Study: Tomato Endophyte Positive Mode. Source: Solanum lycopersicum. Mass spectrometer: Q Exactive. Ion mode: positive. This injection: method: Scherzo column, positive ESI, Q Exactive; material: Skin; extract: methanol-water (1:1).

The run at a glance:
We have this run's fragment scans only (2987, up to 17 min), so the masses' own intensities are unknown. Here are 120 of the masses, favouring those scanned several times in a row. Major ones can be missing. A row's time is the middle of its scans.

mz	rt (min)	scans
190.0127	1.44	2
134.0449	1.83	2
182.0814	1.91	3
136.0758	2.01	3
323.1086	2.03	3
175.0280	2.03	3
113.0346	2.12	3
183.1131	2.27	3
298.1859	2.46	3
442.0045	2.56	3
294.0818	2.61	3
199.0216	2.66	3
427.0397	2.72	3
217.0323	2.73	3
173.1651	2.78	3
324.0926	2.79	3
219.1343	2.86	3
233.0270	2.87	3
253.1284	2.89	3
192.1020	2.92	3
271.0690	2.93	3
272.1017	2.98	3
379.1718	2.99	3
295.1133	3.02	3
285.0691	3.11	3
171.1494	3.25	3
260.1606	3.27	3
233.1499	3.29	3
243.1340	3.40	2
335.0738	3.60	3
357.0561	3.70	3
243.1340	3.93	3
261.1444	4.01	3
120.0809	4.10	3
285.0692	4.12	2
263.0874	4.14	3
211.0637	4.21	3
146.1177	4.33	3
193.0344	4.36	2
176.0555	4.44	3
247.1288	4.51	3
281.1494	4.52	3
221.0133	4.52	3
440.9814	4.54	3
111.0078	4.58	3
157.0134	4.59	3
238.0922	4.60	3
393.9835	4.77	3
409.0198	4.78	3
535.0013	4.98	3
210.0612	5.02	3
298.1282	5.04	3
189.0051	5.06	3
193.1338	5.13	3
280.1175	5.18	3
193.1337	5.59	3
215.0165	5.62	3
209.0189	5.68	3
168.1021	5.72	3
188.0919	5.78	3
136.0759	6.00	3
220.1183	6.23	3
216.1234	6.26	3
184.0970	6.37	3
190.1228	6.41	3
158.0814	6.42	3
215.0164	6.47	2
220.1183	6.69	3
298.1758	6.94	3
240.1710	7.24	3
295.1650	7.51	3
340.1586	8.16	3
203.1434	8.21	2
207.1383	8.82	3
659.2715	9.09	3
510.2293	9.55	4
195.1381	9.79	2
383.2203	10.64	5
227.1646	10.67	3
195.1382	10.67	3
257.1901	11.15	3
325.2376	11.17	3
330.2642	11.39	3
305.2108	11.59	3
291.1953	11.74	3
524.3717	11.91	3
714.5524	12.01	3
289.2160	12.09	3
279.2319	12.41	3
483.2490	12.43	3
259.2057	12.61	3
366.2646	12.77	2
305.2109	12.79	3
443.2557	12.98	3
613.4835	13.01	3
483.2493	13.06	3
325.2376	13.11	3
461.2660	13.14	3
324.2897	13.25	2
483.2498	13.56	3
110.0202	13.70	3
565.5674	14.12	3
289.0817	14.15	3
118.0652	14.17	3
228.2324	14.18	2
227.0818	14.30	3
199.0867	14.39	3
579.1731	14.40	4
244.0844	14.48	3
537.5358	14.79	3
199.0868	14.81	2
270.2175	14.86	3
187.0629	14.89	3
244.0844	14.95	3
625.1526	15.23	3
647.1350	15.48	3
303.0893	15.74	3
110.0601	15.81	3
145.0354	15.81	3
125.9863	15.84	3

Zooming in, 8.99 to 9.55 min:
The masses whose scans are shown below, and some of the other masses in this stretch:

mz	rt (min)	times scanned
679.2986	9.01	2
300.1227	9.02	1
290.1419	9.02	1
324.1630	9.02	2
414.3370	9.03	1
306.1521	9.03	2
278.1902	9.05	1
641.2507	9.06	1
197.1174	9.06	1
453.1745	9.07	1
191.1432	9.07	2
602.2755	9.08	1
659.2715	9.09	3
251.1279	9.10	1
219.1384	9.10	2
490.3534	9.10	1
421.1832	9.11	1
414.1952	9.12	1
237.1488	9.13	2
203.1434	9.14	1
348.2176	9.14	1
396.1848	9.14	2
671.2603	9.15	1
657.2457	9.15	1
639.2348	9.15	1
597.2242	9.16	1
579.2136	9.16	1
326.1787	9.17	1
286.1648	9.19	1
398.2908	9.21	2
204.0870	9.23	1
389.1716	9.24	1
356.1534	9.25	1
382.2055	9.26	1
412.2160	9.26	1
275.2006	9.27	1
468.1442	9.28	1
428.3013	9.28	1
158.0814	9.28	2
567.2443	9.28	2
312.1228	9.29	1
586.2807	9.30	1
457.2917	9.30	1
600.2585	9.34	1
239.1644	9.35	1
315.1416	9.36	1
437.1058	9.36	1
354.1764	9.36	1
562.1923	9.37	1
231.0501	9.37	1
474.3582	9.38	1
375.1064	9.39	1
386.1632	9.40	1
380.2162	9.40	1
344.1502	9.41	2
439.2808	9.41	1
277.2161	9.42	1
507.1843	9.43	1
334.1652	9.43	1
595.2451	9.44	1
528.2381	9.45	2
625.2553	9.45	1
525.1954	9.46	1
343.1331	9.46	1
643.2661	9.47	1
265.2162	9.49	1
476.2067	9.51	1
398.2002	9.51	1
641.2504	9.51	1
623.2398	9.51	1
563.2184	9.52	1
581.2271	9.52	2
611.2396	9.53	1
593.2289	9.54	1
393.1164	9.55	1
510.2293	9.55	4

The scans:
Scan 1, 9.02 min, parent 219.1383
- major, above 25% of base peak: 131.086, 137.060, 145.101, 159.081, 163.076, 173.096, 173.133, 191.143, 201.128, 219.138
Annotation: The ion is C14H19O2+.
Peaks: 131.086 = C10H11+ loss of C4H8O2 | 137.060 = C8H9O2+ loss of C6H10 | 145.101 = C11H13+ loss of C3H6O2 | 159.081 = C11H11O+ loss of C3H8O | 163.076 = C10H11O2+ loss of C4H8 | 173.096 = C12H13O+ loss of C2H6O | 173.133 = C13H17+ loss of CH2O2 | 191.143 = C13H19O+ loss of CO | 201.128 = C14H17O+ loss of H2O | 219.138 = C14H19O2+ (precursor)

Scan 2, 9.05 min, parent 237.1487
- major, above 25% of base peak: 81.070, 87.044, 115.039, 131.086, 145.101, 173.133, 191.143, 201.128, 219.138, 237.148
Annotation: Likely formula C14H20O3 ([M+H]+, ion C14H21O3+).
Peaks: 81.070 = C6H9+ loss of C8H12O3 | 87.044 = C4H7O2+ loss of C10H14O | 115.039 = C5H7O3+ loss of C9H14 | 131.086 = C10H11+ loss of C4H10O3 | 145.101 = C11H13+ loss of C3H8O3 | 173.133 = C13H17+ loss of CH2O2 + H2O | 191.143 = C13H19O+ loss of CH2O2 | 201.128 = C14H17O+ loss of 2 H2O | 219.138 = C14H19O2+ loss of H2O | 237.148 = C14H21O3+ (precursor)

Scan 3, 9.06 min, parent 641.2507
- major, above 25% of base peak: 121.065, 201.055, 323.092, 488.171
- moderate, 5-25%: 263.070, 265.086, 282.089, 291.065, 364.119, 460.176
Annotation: Likely formula C36H36N2O9 ([M+H]+, ion C36H37N2O9+).
Peaks: 121.065 = C8H9O+ | 201.055 = C12H9O3+ | 263.070 = C17H11O3+ | 265.086 = C17H13O3+ | 282.089 = C17H14O4+• | 291.065 = C18H11O4+ | 323.092 = C19H15O5+ | 364.119 = C21H18NO5+ | 460.176 = C27H26NO6+ loss of C9H11NO3 | 488.171 = C28H26NO7+ loss of C8H11NO2

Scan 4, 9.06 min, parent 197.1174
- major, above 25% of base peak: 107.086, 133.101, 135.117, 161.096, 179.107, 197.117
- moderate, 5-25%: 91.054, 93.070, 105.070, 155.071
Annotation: Putatively Loliolide (C11H16O3, [M+H]+): CC1(C)CC(O)CC2(C)OC(=O)C=C12. Compound class: Benzofurans.
Peaks: 91.054 = C7H7+ loss of C4H10O3 | 93.070 = C7H9+ loss of C4H8O3 | 105.070 = C8H9+ loss of C3H8O3 | 107.086 = C8H11+ loss of C3H6O3 | 133.101 = C10H13+ loss of CH2O2 + H2O | 135.117 = C10H15+ loss of CH2O3 | 161.096 = C11H13O+ loss of 2 H2O | 179.107 = C11H15O2+ loss of H2O | 197.117 = C11H17O3+ (precursor)

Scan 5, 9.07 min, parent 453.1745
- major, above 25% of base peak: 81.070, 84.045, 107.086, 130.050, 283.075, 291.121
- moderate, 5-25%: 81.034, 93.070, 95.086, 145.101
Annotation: Precursor loses C6H10O5 to 291.121. Small ions: 145.101 C11H13+, 130.050 C5H8NO3+, 107.086 C8H11+, 95.086 C7H11+, 93.070 C7H9+, 84.045 C4H6NO+, 81.070 C6H9+, 81.034 C5H5O+. Commonly read as 84.045 (glutamate or glutamine fragment), though other structures fit. Candidate ion formulas, none certain: C16H30N4O9P+ 0.25.

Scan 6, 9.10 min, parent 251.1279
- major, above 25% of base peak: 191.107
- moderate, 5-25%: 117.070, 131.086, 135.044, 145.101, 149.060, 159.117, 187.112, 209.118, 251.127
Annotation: Likely formula C14H18O4 ([M+H]+, ion C14H19O4+).
Peaks: 117.070 = C9H9+ loss of C5H10O4 | 131.086 = C10H11+ loss of C4H8O4 | 135.044 = C8H7O2+ loss of C6H12O2 | 145.101 = C11H13+ loss of C3H6O4 | 149.060 = C9H9O2+ loss of C5H10O2 | 159.117 = C12H15+ loss of C2H4O4 | 187.112 = C13H15O+ loss of CH2O2 + H2O | 191.107 = C12H15O2+ loss of C2H4O2 | 209.118 = C12H17O3+ loss of C2H2O | 251.127 = C14H19O4+ (precursor)

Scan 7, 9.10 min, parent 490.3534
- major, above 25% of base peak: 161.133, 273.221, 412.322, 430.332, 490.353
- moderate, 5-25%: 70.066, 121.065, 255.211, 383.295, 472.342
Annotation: The ion is C29H48NO5+. Likely class: Steroids and steroid derivatives.
Peaks: 70.066 = C4H8N+ | 121.065 = C8H9O+ | 161.133 = C12H17+ | 255.211 = C19H27+ | 273.221 = C19H29O+ | 383.295 = C26H39O2+ loss of C3H9NO3 | 412.322 = C27H42NO2+ loss of C2H6O3 | 430.332 = C27H44NO3+ loss of C2H4O2 | 472.342 = C29H46NO4+ loss of H2O | 490.353 = C29H48NO5+ (precursor)

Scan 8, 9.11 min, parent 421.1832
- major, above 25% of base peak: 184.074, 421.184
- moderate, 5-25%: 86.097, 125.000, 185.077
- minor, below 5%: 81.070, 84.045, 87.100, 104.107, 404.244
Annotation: Small ions: 104.107 C5H14NO+, 86.097 C5H12N+, 84.045 C4H6NO+.

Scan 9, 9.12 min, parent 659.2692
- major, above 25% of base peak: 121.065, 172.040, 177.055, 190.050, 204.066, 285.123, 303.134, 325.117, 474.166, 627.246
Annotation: Likely formula C35H38N4O9 ([M+H]+, ion C35H39N4O9+). Likely class: Tetrapyrroles and derivatives.
Peaks: 121.065 = C8H9O+ | 172.040 = C10H6NO2+ | 177.055 = C10H9O3+ | 190.050 = C10H8NO3+ | 204.066 = C11H10NO3+ | 285.123 = C16H17N2O3+ | 303.134 = C16H19N2O4+ | 325.117 = C15H19NO7+• | 474.166 = C26H24N3O6+ loss of C9H15NO3 | 627.246 = C34H35N4O8+ loss of CH4O
Ranked candidates for C35H38N4O9 [M+H]+: COC(=O)C1C(=O)c2c([nH]c(Cc3[nH]c(C=O)c(C)c3CCO)c2C)C1c1[nH]c(C=C2NC(=O)C(C3CO3)=C2C)c(C)c1CCC(=O)O (in silico) 0.14 | not listed 0.86

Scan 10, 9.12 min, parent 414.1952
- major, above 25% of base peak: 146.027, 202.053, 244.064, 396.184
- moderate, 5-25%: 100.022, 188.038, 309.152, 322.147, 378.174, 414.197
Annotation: The ion is C20H32NO6S+.
Peaks: 100.022 = C4H6NS+ | 146.027 = C5H8NO2S+ | 188.038 = C7H10NO3S+ | 202.053 = C8H12NO3S+ | 244.064 = C10H14NO4S+ loss of C10H18O2 | 309.152 = C17H25O3S+ loss of C3H7NO3 | 322.147 = C17H24NO3S+ loss of C3H8O3 | 378.174 = C20H28NO4S+ loss of 2 H2O | 396.184 = C20H30NO5S+ loss of H2O | 414.197 = C20H32NO6S+ (precursor)

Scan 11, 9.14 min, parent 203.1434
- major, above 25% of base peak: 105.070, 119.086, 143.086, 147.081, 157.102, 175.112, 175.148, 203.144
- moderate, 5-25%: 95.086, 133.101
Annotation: The ion is C14H19O+.
Peaks: 95.086 = C7H11+ loss of C7H8O | 105.070 = C8H9+ loss of C6H10O | 119.086 = C9H11+ loss of C5H8O | 133.101 = C10H13+ loss of C4H6O | 143.086 = C11H11+ loss of C3H8O | 147.081 = C10H11O+ loss of C4H8 | 157.102 = C12H13+ loss of C2H6O | 175.112 = C12H15O+ loss of C2H4 | 175.148 = C13H19+ loss of CO | 203.144 = C14H19O+ (precursor)

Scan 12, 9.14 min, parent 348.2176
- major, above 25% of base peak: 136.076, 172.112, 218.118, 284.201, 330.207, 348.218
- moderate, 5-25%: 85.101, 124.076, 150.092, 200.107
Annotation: The ion is C20H30NO4+.
Peaks: 85.101 = C6H13+ | 124.076 = C7H10NO+ | 136.076 = C8H10NO+ | 150.092 = C9H12NO+ loss of C11H18O3 | 172.112 = C12H14N+ loss of C8H16O4 | 200.107 = C13H14NO+ loss of C7H16O3 | 218.118 = C13H16NO2+ loss of C7H14O2 | 284.201 = C19H26NO+ loss of CH2O2 + H2O | 330.207 = C20H28NO3+ loss of H2O | 348.218 = C20H30NO4+ (precursor)

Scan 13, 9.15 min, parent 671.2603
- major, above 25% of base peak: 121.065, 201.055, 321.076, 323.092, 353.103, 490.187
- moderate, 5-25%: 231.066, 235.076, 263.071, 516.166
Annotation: Likely formula C37H38N2O10 ([M+H]+, ion C37H39N2O10+).
Peaks: 121.065 = C8H9O+ | 201.055 = C12H9O3+ | 231.066 = C13H11O4+ | 235.076 = C16H11O2+ | 263.071 = C17H11O3+ | 321.076 = C19H13O5+ | 323.092 = C19H15O5+ | 353.103 = C20H17O6+ | 490.187 = C28H28NO7+ loss of C9H11NO3 | 516.166 = C29H26NO8+ loss of C8H13NO2

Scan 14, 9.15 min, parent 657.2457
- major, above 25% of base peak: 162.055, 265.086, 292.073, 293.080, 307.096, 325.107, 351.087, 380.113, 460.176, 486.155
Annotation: Likely formula C36H36N2O10 ([M+H]+, ion C36H37N2O10+).
Peaks: 162.055 = C9H8NO2+ | 265.086 = C17H13O3+ | 292.073 = C18H12O4+• | 293.080 = C18H13O4+ | 307.096 = C19H15O4+ | 325.107 = C19H17O5+ | 351.087 = C20H15O6+ | 380.113 = C21H18NO6+ | 460.176 = C27H26NO6+ loss of C9H11NO4 | 486.155 = C28H24NO7+ loss of C8H13NO3
Ranked candidates for C36H36N2O10 [M+H]+: COc1cc(C2Oc3c(OC)cc(C=CC(=O)NCC(O)c4ccc(O)cc4)cc3C2C(=O)NCC(O)c2ccc(O)cc2)ccc1O (in silico) 0.17 | not listed 0.83

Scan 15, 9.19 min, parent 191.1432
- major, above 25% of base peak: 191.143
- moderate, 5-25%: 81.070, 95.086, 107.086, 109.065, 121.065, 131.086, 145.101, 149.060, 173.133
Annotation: Likely formula C13H18O ([M+H]+, ion C13H19O+).
Peaks: 81.070 = C6H9+ loss of C7H10O | 95.086 = C7H11+ loss of C6H8O | 107.086 = C8H11+ loss of C5H8O | 109.065 = C7H9O+ loss of C6H10 | 121.065 = C8H9O+ loss of C5H10 | 131.086 = C10H11+ loss of C3H8O | 145.101 = C11H13+ loss of C2H6O | 173.133 = C13H17+ loss of H2O | 191.143 = C13H19O+ (precursor)

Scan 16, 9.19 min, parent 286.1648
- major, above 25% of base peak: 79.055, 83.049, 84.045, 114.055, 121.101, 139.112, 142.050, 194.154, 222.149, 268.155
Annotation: Likely formula C14H23NO5 ([M+H]+, ion C14H24NO5+). Likely class: Carboxylic acids and derivatives.
Peaks: 79.055 = C6H7+ | 83.049 = C5H7O+ | 84.045 = C4H6NO+ | 114.055 = C5H8NO2+ loss of C9H16O3 | 121.101 = C9H13+ loss of C5H11NO5 | 139.112 = C9H15O+ loss of C5H9NO4 | 142.050 = C6H8NO3+ loss of C8H16O2 | 194.154 = C12H20NO+ loss of C2H4O4 | 222.149 = C13H20NO2+ loss of CH2O2 + H2O | 268.155 = C14H22NO4+ loss of H2O

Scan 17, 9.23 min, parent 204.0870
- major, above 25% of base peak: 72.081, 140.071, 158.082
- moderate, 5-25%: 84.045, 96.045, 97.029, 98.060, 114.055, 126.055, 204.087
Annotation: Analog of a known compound (CC(NC(CC(=O)O)C(=O)O)C(=O)O); mass difference -1.9793, +CH2 -O. Ion C8H14NO5+, neutral C8H13NO5. The formula is firmer than the structure.
Peaks: 96.045 = C5H6NO+ loss of C3H8O4 | 98.060 = C5H8NO+ loss of C3H6O4 | 114.055 = C5H8NO2+ loss of C3H6O3 | 140.071 = C7H10NO2+ loss of CH2O2 + H2O | 158.082 = C7H12NO3+ loss of CH2O2 | 204.087 = C8H14NO5+ (precursor)

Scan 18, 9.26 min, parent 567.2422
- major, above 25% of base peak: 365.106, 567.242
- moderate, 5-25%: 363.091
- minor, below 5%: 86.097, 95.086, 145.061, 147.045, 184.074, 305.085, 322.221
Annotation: Ion formula probably C26H40NaO12+.
Peaks: 95.086 = C7H11+ | 147.045 = C9H7O2+ | 305.085 = C10H18NaO9+ | 365.106 = C12H22NaO11+ | 567.242 = C26H40NaO12+ (precursor)

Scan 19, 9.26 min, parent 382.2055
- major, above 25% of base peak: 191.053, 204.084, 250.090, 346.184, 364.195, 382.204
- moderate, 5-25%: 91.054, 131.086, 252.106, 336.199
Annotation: Ion formula probably C20H32NO4S+.
Peaks: 91.054 = C7H7+ | 131.086 = C10H11+ | 191.053 = C11H11OS+ loss of C9H21NO3 | 204.084 = C12H14NS+ loss of C8H18O4 | 250.090 = C13H16NO2S+ loss of C7H16O2 | 252.106 = C13H18NO2S+ loss of C7H14O2 | 336.199 = C19H30NO2S+ loss of CH2O2 | 346.184 = C20H28NO2S+ loss of 2 H2O | 364.195 = C20H30NO3S+ loss of H2O | 382.204 = C20H32NO4S+ (precursor)

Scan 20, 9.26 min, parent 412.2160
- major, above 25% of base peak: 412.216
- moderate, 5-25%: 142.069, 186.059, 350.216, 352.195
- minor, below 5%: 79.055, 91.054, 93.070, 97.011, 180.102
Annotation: The ion is C21H34NO5S+.
Peaks: 79.055 = C6H7+ | 91.054 = C7H7+ | 93.070 = C7H9+ | 97.011 = C5H5S+ | 142.069 = C7H12NS+ | 180.102 = C10H14NO2+ | 186.059 = C8H12NO2S+ | 350.216 = C20H32NO2S+ loss of CH2O3 | 352.195 = C19H30NO3S+ loss of C2H4O2 | 412.216 = C21H34NO5S+ (precursor)

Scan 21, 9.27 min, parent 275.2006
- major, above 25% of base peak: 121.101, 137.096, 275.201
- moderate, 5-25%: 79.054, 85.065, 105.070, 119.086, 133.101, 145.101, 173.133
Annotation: The ion is C18H27O2+.
Peaks: 79.054 = C6H7+ loss of C12H20O2 | 85.065 = C5H9O+ loss of C13H18O | 105.070 = C8H9+ loss of C10H18O2 | 119.086 = C9H11+ loss of C9H16O2 | 121.101 = C9H13+ loss of C9H14O2 | 133.101 = C10H13+ loss of C8H14O2 | 137.096 = C9H13O+ loss of C9H14O | 145.101 = C11H13+ loss of C7H14O2 | 173.133 = C13H17+ loss of C5H10O2 | 275.201 = C18H27O2+ (precursor)

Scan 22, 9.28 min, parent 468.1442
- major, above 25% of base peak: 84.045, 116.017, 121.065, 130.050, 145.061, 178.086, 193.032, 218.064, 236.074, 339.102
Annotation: Likely formula C20H25N3O8S ([M+H]+, ion C20H26N3O8S+). Likely class: Carboxylic acids and derivatives.
Peaks: 84.045 = C4H6NO+ | 116.017 = C4H6NOS+ | 121.065 = C8H9O+ | 130.050 = C5H8NO3+ | 145.061 = C5H9N2O3+ | 178.086 = C10H12NO2+ | 193.032 = C10H9O2S+ | 218.064 = C12H12NOS+ | 236.074 = C12H14NO2S+ | 339.102 = C15H19N2O5S+ loss of C5H7NO3

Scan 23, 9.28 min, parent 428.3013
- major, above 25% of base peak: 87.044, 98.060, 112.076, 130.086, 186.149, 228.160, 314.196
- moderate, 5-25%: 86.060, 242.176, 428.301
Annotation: Ion formula probably C23H42NO6+.
Peaks: 86.060 = C4H8NO+ | 87.044 = C4H7O2+ | 98.060 = C5H8NO+ | 112.076 = C6H10NO+ | 130.086 = C6H12NO2+ | 186.149 = C10H20NO2+ | 228.160 = C12H22NO3+ | 242.176 = C13H24NO3+ loss of C10H18O3 | 314.196 = C16H28NO5+ loss of C7H14O | 428.301 = C23H42NO6+ (precursor)

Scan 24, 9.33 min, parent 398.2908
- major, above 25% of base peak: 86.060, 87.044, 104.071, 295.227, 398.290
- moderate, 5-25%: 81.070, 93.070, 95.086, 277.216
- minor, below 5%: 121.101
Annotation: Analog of FA 16:1 amide of gamma-aminobutyric acid; mass difference +58.0055, +C2H2O2. Ion C22H40NO5+, neutral C22H39NO5. The scaffold is a hypothesis.
Peaks: 81.070 = C6H9+ | 86.060 = C4H8NO+ | 87.044 = C4H7O2+ | 93.070 = C7H9+ | 95.086 = C7H11+ | 104.071 = C4H10NO2+ | 121.101 = C9H13+ | 277.216 = C18H29O2+ loss of C4H11NO3 | 295.227 = C18H31O3+ loss of C4H9NO2 | 398.290 = C22H40NO5+ (precursor)

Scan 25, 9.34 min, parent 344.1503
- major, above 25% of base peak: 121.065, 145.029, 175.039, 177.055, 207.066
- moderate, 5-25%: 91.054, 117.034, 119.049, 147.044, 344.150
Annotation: The ion is C19H22NO5+. Likely class: Cinnamic acids and derivatives.
Peaks: 91.054 = C7H7+ | 117.034 = C8H5O+ | 119.049 = C8H7O+ | 121.065 = C8H9O+ | 145.029 = C9H5O2+ loss of C10H17NO3 | 147.044 = C9H7O2+ loss of C10H15NO3 | 175.039 = C10H7O3+ loss of C9H15NO2 | 177.055 = C10H9O3+ loss of C9H13NO2 | 207.066 = C11H11O4+ loss of C8H11NO | 344.150 = C19H22NO5+ (precursor)

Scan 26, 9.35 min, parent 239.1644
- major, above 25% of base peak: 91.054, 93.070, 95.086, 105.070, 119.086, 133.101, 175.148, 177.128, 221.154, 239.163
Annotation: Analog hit: 5-hydroxyculmorin | CC1(C)C(O)CCC2(C)C3C(O)CC2(C)C(O)C31 | [M+H-H2O]+ | delta +1.9793 | +O -CH2. Ion formula C14H23O3+. The scaffold is a hypothesis.
Peaks: 91.054 = C7H7+ loss of C7H16O3 | 93.070 = C7H9+ loss of C7H14O3 | 95.086 = C7H11+ loss of C7H12O3 | 105.070 = C8H9+ loss of C6H14O3 | 119.086 = C9H11+ loss of C5H12O3 | 133.101 = C10H13+ loss of C4H10O3 | 175.148 = C13H19+ loss of CH2O2 + H2O | 177.128 = C12H17O+ loss of C2H6O2 | 221.154 = C14H21O2+ loss of H2O | 239.163 = C14H23O3+ (precursor)

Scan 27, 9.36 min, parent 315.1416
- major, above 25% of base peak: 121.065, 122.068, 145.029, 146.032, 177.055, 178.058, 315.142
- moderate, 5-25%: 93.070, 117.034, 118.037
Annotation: Ion formula probably C18H20NO4+. What was isolated is the M+1 isotope of that ion.

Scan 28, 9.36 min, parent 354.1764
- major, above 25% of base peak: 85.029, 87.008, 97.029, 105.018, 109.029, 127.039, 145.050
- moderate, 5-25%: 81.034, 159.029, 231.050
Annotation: Likely formula C14H24O9 ([M+NH4]+, ion C14H28NO9+). Likely class: Fatty Acyls.
Peaks: 81.034 = C5H5O+ | 85.029 = C4H5O2+ | 87.008 = C3H3O3+ | 97.029 = C5H5O2+ | 105.018 = C3H5O4+ | 109.029 = C6H5O2+ | 127.039 = C6H7O3+ | 145.050 = C6H9O4+ | 159.029 = C6H7O5+
Ranked candidates for C14H24O9 [M+NH4]+: CC(C)CCOC1OC(COC(=O)CC(=O)O)C(O)C(O)C1O (in silico) 0.07 | CCCCCOC1OC(COC(=O)CC(=O)O)C(O)C(O)C1O (in silico) 0.05 | not listed 0.88

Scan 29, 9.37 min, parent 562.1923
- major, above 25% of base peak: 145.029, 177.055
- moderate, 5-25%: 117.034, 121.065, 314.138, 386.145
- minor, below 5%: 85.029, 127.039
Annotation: Likely formula C27H31NO12 ([M+H]+, ion C27H32NO12+). Likely class: Organooxygen compounds.
Peaks: 85.029 = C4H5O2+ | 117.034 = C8H5O+ | 121.065 = C8H9O+ | 145.029 = C9H5O2+ | 177.055 = C10H9O3+ | 314.138 = C18H20NO4+ | 386.145 = C17H24NO9+ loss of C10H8O3

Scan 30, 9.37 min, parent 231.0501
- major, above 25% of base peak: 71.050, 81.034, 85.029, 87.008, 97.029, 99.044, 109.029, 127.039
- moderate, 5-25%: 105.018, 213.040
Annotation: The ion is C9H11O7+.
Peaks: 71.050 = C4H7O+ loss of C5H4O6 | 81.034 = C5H5O+ loss of C4H6O6 | 85.029 = C4H5O2+ loss of C5H6O5 | 87.008 = C3H3O3+ loss of C6H8O4 | 97.029 = C5H5O2+ loss of C4H6O5 | 99.044 = C5H7O2+ loss of C4H4O5 | 105.018 = C3H5O4+ loss of C6H6O3 | 109.029 = C6H5O2+ loss of C3H6O5 | 127.039 = C6H7O3+ loss of C3H4O4 | 213.040 = C9H9O6+ loss of H2O

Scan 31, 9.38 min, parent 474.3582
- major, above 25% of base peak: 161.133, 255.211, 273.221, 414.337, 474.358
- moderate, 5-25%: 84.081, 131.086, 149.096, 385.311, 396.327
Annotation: The ion is C29H48NO4+. Likely class: Steroids and steroid derivatives.
Peaks: 84.081 = C5H10N+ | 131.086 = C10H11+ | 149.096 = C10H13O+ | 161.133 = C12H17+ | 255.211 = C19H27+ | 273.221 = C19H29O+ | 385.311 = C26H41O2+ loss of C3H7NO2 | 396.327 = C27H42NO+ loss of C2H6O3 | 414.337 = C27H44NO2+ loss of C2H4O2 | 474.358 = C29H48NO4+ (precursor)

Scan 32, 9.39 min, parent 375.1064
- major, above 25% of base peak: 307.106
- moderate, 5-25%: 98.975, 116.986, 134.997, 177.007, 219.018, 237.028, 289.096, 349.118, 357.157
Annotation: Comes out with scan 28, and the two masses fit one molecule, C14H24O9, as [M+NH4]+ there and [M+K]+ here. From this scan alone: No confident match or formula.

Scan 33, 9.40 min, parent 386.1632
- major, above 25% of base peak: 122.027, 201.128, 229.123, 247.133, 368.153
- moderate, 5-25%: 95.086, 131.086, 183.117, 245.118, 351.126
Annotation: Likely formula C18H27NO6S ([M+H]+, ion C18H28NO6S+).
Peaks: 95.086 = C7H11+ | 122.027 = C3H8NO2S+ | 131.086 = C10H11+ | 183.117 = C14H15+ | 201.128 = C14H17O+ loss of C4H11NO5S | 229.123 = C15H17O2+ | 245.118 = C15H17O3+ | 247.133 = C15H19O3+ loss of C3H9NO3S | 351.126 = C18H23O5S+ loss of H2O + NH3 | 368.153 = C18H26NO5S+ loss of H2O

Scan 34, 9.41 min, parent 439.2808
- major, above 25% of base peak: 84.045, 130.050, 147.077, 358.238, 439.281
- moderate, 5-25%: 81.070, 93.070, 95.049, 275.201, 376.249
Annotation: Likely formula C23H38N2O6 ([M+H]+, ion C23H39N2O6+). Likely class: Carboxylic acids and derivatives.
Peaks: 81.070 = C6H9+ | 84.045 = C4H6NO+ | 93.070 = C7H9+ | 95.049 = C6H7O+ | 130.050 = C5H8NO3+ | 147.077 = C5H11N2O3+ | 275.201 = C18H27O2+ loss of C5H12N2O4 | 358.238 = C22H32NO3+ | 376.249 = C22H34NO4+ loss of CH5NO2 | 439.281 = C23H39N2O6+ (precursor)

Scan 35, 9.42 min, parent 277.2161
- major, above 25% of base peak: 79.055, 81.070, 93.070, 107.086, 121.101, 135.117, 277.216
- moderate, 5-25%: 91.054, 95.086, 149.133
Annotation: The ion is C18H29O2+.
Peaks: 79.055 = C6H7+ loss of C12H22O2 | 81.070 = C6H9+ loss of C12H20O2 | 91.054 = C7H7+ loss of C11H22O2 | 93.070 = C7H9+ loss of C11H20O2 | 95.086 = C7H11+ loss of C11H18O2 | 107.086 = C8H11+ loss of C10H18O2 | 121.101 = C9H13+ loss of C9H16O2 | 135.117 = C10H15+ loss of C8H14O2 | 149.133 = C11H17+ loss of C7H12O2 | 277.216 = C18H29O2+ (precursor)

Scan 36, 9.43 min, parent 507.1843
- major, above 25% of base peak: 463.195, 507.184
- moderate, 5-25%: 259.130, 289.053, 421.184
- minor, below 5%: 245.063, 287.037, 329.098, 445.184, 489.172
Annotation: Likely formula C23H32O11 ([M+Na]+, ion C23H32NaO11+).
Peaks: 245.063 = C8H14NaO7+ | 259.130 = C14H20NaO3+ | 287.037 = C9H12NaO9+ | 289.053 = C9H14NaO9+ | 421.184 = C20H30NaO8+ loss of C3H2O3 | 445.184 = C22H30NaO8+ loss of CH2O3 | 463.195 = C22H32NaO9+ loss of CO2 | 489.172 = C23H30NaO10+ loss of H2O | 507.184 = C23H32NaO11+ (precursor)

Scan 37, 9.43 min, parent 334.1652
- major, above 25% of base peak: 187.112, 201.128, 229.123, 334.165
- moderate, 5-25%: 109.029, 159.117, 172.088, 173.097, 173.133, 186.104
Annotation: Likely formula C18H23NO5 ([M+H]+, ion C18H24NO5+). Likely class: Prenol lipids.
Peaks: 109.029 = C6H5O2+ | 159.117 = C12H15+ loss of C6H9NO5 | 172.088 = C12H12O+• | 173.097 = C12H13O+ loss of C6H11NO4 | 173.133 = C13H17+ loss of C5H7NO5 | 186.104 = C13H14O+• | 187.112 = C13H15O+ loss of C5H9NO4 | 201.128 = C14H17O+ loss of C4H7NO4 | 229.123 = C15H17O2+ loss of C3H7NO3 | 334.165 = C18H24NO5+ (precursor)

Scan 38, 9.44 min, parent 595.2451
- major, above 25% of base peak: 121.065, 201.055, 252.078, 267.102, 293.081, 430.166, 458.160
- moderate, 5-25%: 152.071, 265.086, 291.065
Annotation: Likely formula C35H34N2O7 ([M+H]+, ion C35H35N2O7+).
Peaks: 121.065 = C8H9O+ | 152.071 = C8H10NO2+ | 201.055 = C12H9O3+ | 252.078 = C16H12O3+• | 265.086 = C17H13O3+ | 267.102 = C17H15O3+ | 291.065 = C18H11O4+ | 293.081 = C18H13O4+ | 430.166 = C26H24NO5+ loss of C9H11NO2 | 458.160 = C27H24NO6+ loss of C8H11NO

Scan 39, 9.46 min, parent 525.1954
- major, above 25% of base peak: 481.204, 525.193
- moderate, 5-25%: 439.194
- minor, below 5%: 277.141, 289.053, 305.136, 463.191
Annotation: Likely formula C23H34O12 ([M+Na]+, ion C23H34NaO12+).
Peaks: 277.141 = C14H22NaO4+ | 289.053 = C9H14NaO9+ | 305.136 = C15H22NaO5+ | 439.194 = C20H32NaO9+ loss of C3H2O3 | 481.204 = C22H34NaO10+ loss of CO2 | 525.193 = C23H34NaO12+ (precursor)
Ranked candidates for C23H34O12 [M+Na]+: CCC=CCC=CCC(=O)C(CCCC(=O)O)OC1OC(COC(=O)CC(=O)O)C(O)C(O)C1O 0.40 | not listed 0.60

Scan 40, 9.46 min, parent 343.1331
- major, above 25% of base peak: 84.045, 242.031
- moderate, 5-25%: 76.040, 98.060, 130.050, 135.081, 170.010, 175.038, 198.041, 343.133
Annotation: Small ions: 135.081 C9H11O+, 130.050 C5H8NO3+, 98.060 C5H8NO+, 84.045 C4H6NO+, 76.040 C2H6NO2+. Commonly read as 84.045 (glutamate or glutamine fragment), though other structures fit.

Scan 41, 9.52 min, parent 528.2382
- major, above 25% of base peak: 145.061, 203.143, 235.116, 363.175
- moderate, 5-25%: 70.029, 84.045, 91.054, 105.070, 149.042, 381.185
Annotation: Small ions: 145.061 C5H9N2O3+, 105.070 C8H9+, 91.054 C7H7+, 84.045 C4H6NO+, 70.029 C3H4NO+. Commonly read as 91.054 (benzyl or tropylium), 84.045 (glutamate or glutamine fragment), though other structures fit. Candidate ion formulas, none certain: C24H38N3O8S+ 0.27.

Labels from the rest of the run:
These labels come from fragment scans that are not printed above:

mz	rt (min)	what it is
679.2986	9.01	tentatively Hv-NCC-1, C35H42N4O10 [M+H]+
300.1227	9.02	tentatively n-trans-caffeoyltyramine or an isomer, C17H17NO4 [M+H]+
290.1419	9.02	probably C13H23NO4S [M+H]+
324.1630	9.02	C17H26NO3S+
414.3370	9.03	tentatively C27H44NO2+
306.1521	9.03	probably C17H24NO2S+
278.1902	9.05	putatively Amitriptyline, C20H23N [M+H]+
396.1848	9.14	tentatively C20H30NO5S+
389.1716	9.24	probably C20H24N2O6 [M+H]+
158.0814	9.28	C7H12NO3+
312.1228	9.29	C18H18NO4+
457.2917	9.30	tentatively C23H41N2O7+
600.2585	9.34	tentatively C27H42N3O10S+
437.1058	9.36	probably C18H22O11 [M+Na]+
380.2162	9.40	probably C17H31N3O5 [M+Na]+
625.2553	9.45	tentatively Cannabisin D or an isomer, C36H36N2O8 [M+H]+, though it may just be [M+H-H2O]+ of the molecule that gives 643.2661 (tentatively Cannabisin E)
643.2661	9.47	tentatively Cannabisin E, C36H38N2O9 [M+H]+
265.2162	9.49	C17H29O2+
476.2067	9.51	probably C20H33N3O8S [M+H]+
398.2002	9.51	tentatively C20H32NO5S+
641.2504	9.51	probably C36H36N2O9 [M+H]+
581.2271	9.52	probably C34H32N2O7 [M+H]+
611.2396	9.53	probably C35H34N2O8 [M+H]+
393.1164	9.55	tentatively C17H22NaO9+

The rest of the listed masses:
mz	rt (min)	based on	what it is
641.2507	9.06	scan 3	probably C36H36N2O9 [M+H]+
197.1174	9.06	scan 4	putatively Loliolide, C11H16O3 [M+H]+
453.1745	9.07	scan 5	unlabelled
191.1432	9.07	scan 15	probably C13H18O [M+H]+
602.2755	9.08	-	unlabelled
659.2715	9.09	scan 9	probably C35H38N4O9 [M+H]+
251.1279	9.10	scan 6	probably C14H18O4 [M+H]+
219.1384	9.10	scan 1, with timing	probably [M+H-H2O]+ of the molecule that gives 237.1488 (C14H20O3)
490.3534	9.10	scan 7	C29H48NO5+
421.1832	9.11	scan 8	unlabelled
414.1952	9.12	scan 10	C20H32NO6S+
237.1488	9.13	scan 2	probably C14H20O3 [M+H]+
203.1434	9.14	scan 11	C14H19O+
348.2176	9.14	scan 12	C20H30NO4+
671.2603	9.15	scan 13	probably C37H38N2O10 [M+H]+
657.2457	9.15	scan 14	probably C36H36N2O10 [M+H]+
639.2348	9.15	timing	probably [M+H-H2O]+ of the molecule that gives 657.2457 (C36H36N2O10)
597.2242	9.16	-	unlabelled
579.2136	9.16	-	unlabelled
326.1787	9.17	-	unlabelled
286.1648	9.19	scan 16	probably C14H23NO5 [M+H]+
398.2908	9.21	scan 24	C22H40NO5+
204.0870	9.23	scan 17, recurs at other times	C8H14NO5+ (perhaps background, or a peak's tail)
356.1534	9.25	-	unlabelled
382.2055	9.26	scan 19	tentatively C20H32NO4S+
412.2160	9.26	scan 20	C21H34NO5S+
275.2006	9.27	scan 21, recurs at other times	C18H27O2+ (perhaps background, or a peak's tail)
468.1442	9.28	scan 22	probably C20H25N3O8S [M+H]+
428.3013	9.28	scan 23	tentatively C23H42NO6+
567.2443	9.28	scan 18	tentatively C26H40NaO12+
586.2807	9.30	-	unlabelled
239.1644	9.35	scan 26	C14H23O3+
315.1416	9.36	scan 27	perhaps an isotope peak of C18H20NO4+
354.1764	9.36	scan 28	probably C14H24O9 [M+NH4]+
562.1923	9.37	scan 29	probably C27H31NO12 [M+H]+
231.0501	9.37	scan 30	C9H11O7+
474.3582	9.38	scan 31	C29H48NO4+
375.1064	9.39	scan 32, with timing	probably [M+K]+ of the molecule that gives 354.1764 (C14H24O9)
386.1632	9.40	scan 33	probably C18H27NO6S [M+H]+
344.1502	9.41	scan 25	C19H22NO5+
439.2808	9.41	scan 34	probably C23H38N2O6 [M+H]+
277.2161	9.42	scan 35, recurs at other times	C18H29O2+ (perhaps background, or a peak's tail)
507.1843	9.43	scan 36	probably C23H32O11 [M+Na]+
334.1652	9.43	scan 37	probably C18H23NO5 [M+H]+
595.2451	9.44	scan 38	probably C35H34N2O7 [M+H]+
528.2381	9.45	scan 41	unlabelled
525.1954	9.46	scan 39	probably C23H34O12 [M+Na]+
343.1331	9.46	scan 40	unlabelled
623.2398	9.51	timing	probably [M+H-H2O]+ of the molecule that gives 641.2504 (C36H36N2O9)
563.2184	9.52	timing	probably [M+H-H2O]+ of the molecule that gives 581.2271 (C34H32N2O7)
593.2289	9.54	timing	probably [M+H-H2O]+ of the molecule that gives 611.2396 (C35H34N2O8)
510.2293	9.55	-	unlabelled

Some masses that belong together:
- At 9.13 min, 2 masses probably come from one molecule, C14H20O3: 237.1488 [M+H]+ and 219.1384 [M+H-H2O]+.
- At 9.15 min, 2 masses probably come from one molecule, C36H36N2O10: 657.2457 [M+H]+ and 639.2348 [M+H-H2O]+.
- At 9.36 min, 2 masses probably come from one molecule, C14H24O9: 354.1764 [M+NH4]+ and 375.1064 [M+K]+.
- At 9.51 min, 2 masses probably come from one molecule, C36H36N2O9: 641.2504 [M+H]+ and 623.2398 [M+H-H2O]+.
- At 9.52 min, 2 masses probably come from one molecule, C34H32N2O7: 581.2271 [M+H]+ and 563.2184 [M+H-H2O]+.
- At 9.53 min, 2 masses probably come from one molecule, C35H34N2O8: 611.2396 [M+H]+ and 593.2289 [M+H-H2O]+.